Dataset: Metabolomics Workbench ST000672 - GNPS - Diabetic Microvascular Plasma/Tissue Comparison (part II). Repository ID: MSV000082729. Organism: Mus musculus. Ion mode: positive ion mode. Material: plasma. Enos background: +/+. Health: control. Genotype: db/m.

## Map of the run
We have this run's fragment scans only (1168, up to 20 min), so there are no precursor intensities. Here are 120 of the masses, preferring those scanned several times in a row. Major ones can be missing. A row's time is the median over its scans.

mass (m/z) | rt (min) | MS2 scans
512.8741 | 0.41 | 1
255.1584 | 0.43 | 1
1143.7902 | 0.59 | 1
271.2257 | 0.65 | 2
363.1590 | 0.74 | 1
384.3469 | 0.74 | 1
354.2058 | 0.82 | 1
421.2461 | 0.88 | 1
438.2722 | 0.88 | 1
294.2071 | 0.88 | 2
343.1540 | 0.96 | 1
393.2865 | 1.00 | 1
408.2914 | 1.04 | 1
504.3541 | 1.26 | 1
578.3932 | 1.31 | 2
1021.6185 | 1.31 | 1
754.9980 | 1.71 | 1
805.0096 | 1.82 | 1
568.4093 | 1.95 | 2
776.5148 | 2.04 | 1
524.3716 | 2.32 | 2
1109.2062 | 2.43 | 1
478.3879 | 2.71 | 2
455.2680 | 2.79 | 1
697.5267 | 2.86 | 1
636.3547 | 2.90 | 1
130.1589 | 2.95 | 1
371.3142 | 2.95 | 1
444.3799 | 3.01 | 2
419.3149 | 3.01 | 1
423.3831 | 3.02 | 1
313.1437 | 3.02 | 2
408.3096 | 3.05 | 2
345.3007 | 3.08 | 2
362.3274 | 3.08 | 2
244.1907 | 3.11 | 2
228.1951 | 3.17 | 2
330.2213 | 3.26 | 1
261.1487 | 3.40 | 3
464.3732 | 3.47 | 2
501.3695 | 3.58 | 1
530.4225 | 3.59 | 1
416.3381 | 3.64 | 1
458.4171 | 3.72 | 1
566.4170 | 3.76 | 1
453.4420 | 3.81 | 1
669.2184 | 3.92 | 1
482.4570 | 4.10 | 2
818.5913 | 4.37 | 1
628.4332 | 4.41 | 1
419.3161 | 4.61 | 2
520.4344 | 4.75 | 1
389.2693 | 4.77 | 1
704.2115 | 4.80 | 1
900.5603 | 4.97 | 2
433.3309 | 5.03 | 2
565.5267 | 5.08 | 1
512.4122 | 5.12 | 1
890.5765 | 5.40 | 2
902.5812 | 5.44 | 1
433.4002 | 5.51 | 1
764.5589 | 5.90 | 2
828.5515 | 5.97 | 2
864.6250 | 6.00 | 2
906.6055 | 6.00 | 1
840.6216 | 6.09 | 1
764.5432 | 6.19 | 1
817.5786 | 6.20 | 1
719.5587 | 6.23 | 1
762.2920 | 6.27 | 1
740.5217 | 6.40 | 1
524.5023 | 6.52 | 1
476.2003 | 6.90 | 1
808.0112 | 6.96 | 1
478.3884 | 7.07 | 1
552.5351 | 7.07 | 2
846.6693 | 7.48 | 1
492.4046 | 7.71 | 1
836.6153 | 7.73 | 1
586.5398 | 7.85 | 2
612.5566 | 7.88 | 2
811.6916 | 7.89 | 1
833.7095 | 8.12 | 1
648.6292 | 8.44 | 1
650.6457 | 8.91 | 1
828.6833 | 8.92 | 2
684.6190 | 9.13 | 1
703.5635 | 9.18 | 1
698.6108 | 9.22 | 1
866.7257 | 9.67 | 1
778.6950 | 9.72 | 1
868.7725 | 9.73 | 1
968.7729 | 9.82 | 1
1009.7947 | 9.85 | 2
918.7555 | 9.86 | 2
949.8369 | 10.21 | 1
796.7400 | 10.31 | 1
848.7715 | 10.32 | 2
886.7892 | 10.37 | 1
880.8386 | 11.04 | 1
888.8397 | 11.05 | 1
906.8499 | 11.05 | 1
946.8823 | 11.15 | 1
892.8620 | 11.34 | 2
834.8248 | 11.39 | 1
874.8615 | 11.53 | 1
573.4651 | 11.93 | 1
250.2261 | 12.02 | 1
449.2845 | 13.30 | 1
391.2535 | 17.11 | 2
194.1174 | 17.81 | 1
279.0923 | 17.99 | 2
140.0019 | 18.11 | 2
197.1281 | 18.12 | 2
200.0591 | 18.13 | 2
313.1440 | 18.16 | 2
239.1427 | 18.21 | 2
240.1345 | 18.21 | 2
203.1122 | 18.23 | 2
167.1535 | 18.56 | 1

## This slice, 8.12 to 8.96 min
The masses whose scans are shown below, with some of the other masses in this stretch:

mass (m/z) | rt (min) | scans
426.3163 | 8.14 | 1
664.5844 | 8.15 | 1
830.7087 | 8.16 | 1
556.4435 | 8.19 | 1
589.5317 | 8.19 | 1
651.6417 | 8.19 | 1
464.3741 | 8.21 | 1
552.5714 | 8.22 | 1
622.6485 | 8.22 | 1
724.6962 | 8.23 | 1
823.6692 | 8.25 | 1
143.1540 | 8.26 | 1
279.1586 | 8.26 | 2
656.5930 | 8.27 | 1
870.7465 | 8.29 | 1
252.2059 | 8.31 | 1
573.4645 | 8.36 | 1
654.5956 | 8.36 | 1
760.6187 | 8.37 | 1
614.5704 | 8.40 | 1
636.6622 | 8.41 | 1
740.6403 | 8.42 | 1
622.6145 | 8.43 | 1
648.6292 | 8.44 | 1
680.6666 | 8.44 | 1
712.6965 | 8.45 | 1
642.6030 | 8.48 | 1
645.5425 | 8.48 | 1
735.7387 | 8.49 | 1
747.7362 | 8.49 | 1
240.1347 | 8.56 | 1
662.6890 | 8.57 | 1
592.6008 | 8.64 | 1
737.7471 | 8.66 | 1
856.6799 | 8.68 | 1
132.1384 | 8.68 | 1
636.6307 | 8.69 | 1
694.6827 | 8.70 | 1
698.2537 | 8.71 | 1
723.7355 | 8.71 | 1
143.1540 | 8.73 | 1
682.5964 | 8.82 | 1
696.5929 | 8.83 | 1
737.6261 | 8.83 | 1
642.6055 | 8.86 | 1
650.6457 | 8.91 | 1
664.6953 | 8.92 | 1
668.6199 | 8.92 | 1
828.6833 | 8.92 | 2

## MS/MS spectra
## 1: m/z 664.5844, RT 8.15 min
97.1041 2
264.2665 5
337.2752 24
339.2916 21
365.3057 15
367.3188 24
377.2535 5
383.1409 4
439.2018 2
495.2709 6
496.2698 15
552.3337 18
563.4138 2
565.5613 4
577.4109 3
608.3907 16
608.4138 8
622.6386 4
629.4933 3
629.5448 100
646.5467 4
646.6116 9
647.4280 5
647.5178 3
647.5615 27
Best ion formula, uncertain: C41H78NO5+. This scan alone may not settle the call.

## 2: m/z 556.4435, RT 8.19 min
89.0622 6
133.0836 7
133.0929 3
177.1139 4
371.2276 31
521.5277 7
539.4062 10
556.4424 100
Ion formula C28H62NO9+; adduct and structure open. This scan alone may not settle the call.

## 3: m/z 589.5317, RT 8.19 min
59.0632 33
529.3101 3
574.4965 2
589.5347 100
Ion formula C37H69N2O3+; adduct and structure open. Another ion of the same compound would help confirm this.

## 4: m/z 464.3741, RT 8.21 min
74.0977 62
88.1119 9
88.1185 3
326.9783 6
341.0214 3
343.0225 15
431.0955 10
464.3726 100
Best ion formula, uncertain: C28H50NO4+. This scan alone may not settle the call.

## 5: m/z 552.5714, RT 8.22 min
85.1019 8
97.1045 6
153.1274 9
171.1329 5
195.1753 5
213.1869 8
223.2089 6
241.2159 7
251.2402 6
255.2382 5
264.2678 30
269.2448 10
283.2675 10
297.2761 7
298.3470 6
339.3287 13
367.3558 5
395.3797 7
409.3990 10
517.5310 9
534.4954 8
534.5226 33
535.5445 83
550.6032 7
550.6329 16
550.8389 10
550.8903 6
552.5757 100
Best ion formula, uncertain: C36H74NO2+. Class: Fatty Acyls.
Assigned peaks:
  85.1019 C6H13+
  153.1274 C10H17O+
  195.1753 C13H23O+
  241.2159 C15H29O2+
  264.2678 C18H34N+
  298.3470 C20H44N+
  339.3287 C22H43O2+
  367.3558 C24H47O2+
  535.5445 C36H71O2+
  552.5757 C36H74NO2+ precursor

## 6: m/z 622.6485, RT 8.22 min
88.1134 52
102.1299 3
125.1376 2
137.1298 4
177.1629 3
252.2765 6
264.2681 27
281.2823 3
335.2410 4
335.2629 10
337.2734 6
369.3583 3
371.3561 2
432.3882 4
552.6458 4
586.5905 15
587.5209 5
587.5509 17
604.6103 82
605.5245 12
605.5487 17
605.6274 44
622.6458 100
Reads as inorganic or metal-containing ion. This scan alone may not settle the call.

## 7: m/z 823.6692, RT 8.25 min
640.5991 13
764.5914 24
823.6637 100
[M+Na]+ of SM 41:1;O2, C46H93N2O6P.
Assigned peaks:
  764.5914 C43H84NNaO6P+
  823.6637 C46H93N2NaO6P+ precursor

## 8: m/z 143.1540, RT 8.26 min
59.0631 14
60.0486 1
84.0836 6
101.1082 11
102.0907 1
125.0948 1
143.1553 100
C8H19N2+; most likely C8H18N2 as [M+H]+. No structure assigned.

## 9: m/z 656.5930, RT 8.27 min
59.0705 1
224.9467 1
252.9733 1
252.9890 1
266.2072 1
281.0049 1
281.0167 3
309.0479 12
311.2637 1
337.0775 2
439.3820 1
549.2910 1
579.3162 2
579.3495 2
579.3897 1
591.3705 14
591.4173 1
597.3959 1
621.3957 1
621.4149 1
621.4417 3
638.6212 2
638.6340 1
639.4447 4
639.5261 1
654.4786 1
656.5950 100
Ion formula C41H79NNaO3+; adduct and structure open. Another ion of the same compound would help confirm this.

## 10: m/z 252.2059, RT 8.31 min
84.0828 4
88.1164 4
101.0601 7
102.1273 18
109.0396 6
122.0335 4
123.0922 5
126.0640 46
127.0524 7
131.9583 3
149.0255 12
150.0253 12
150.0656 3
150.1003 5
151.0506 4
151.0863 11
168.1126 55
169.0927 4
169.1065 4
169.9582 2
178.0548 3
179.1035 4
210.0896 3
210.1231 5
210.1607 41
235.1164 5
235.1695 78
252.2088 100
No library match. No formula scored well. By mass alone: 123.0922 C7H11N2+, 109.0396 C5H5N2O+, 102.1273 C6H16N+.

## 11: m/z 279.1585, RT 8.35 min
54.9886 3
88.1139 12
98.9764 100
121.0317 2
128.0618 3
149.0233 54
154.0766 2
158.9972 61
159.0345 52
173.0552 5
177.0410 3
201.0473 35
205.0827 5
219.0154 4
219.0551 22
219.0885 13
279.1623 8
Reads as calcium adduct ion (CaC10H27N2O4+).

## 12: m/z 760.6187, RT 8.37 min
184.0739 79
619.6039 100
Ion formula C43H87NO7P+; adduct and structure open. Class: Glycerophospholipids.
Assigned peaks:
  184.0739 C5H15NO4P+
  619.6039 C41H79O3+

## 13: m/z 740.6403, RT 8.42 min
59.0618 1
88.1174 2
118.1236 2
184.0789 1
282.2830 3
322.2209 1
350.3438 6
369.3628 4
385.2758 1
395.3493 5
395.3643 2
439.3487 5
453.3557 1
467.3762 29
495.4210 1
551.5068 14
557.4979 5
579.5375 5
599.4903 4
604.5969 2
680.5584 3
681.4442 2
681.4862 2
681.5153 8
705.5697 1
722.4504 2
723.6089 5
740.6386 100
Best ion formula, uncertain: C44H86NO7+.
Assigned peaks:
  118.1236 C6H16NO+
  350.3438 C23H44NO+
  385.2758 C25H37O3+
  453.3557 C27H49O5+
  467.3762 C28H51O5+
  551.5068 C35H67O4+
  579.5375 C37H71O4+
  599.4903 C35H67O7+
  680.5584 C41H76O7+•
  740.6386 C44H86NO7+ precursor

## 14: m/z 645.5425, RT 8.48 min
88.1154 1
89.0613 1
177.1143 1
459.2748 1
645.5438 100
Ion formula C39H74NaO5+; adduct and structure open. Another ion of the same compound would help confirm this.

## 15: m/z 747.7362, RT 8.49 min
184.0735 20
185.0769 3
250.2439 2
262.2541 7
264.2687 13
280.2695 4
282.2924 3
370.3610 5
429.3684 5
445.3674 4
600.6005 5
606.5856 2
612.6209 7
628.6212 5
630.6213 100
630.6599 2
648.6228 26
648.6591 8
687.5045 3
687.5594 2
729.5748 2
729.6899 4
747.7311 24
A weak lead: Cer 48:3;O2, C48H91NO3, [M+NH4]+.
Assigned peaks:
  262.2541 C18H32N+
  264.2687 C18H34N+
  630.6213 C42H80NO2+
  747.7311 C48H95N2O3+ precursor

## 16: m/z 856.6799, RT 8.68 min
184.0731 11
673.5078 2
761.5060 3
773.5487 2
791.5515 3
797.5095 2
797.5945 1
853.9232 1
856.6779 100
Best ion formula, uncertain: C49H95NO8P+.
Assigned peaks:
  184.0731 C5H15NO4P+
  856.6779 C49H95NO8P+ precursor

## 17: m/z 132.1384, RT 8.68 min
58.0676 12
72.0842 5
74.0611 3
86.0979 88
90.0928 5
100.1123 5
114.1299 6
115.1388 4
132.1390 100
Ion formula C7H18NO+; adduct and structure open. This scan alone may not settle the call.

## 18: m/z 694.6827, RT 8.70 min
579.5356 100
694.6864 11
Reads as inorganic or metal-containing ion.

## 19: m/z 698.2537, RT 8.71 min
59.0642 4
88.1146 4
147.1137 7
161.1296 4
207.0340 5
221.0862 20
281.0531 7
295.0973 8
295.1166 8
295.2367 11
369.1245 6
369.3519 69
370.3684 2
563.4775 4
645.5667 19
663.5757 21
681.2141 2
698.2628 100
Reads as siloxane background ion. This scan alone may not settle the call.

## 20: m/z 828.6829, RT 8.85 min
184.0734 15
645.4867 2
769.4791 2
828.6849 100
C48H95NO7P+; most likely C48H94NO7P as [M+H]+. No structure assigned. Class: Glycerophospholipids.
Assigned peaks:
  184.0734 C5H15NO4P+
  645.4867 C36H70O7P+
  828.6849 C48H95NO7P+ precursor

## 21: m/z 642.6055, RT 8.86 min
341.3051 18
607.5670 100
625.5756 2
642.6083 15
Best ion formula, uncertain: C39H80NO5+.
Assigned peaks:
  341.3051 C21H41O3+
  607.5670 C39H75O4+
  642.6083 C39H80NO5+ precursor

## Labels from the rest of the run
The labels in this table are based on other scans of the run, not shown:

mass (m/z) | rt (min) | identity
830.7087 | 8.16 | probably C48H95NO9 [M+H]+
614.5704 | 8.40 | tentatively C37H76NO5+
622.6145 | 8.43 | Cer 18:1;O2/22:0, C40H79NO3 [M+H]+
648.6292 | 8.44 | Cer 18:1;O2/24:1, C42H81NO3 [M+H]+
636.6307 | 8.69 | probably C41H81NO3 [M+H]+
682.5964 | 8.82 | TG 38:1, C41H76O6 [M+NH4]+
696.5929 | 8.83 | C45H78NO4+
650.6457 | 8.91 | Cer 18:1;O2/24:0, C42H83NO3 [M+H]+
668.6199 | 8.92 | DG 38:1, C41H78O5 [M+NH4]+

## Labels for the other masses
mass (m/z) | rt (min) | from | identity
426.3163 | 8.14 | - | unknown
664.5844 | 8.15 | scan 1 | tentatively C41H78NO5+
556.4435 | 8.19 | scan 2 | probably C28H62NO9+
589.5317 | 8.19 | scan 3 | probably C37H69N2O3+
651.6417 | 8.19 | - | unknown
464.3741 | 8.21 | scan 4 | tentatively C28H50NO4+
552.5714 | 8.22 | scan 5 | tentatively C36H74NO2+
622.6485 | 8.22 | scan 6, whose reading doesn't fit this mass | unknown
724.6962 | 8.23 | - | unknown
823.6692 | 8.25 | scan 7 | SM 41:1;O2, C46H93N2O6P [M+Na]+
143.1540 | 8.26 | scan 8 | probably C8H18N2 [M+H]+
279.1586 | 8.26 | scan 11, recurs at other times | probably a calcium adduct ion (perhaps background, or a peak's tail)
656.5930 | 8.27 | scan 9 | probably C41H79NNaO3+
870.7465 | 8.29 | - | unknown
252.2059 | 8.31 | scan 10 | unknown
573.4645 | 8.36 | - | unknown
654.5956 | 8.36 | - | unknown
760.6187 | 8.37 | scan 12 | C43H87NO7P+
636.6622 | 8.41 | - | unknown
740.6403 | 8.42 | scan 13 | tentatively C44H86NO7+
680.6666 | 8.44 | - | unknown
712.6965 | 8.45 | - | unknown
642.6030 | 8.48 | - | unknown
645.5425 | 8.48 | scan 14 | probably C39H74NaO5+
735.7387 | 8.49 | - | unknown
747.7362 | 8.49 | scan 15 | tentatively Cer 48:3;O2, C48H91NO3 [M+NH4]+
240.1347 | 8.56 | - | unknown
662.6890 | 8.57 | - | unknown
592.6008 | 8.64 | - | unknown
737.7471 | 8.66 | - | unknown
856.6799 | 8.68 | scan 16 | tentatively C49H95NO8P+
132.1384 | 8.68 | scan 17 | probably C7H18NO+
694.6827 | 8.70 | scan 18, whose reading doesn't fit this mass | unknown
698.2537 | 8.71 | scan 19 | probably a siloxane background ion
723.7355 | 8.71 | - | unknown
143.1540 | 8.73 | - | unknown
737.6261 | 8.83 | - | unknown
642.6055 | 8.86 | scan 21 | tentatively C39H80NO5+
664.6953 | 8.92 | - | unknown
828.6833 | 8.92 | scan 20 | probably C48H94NO7P [M+H]+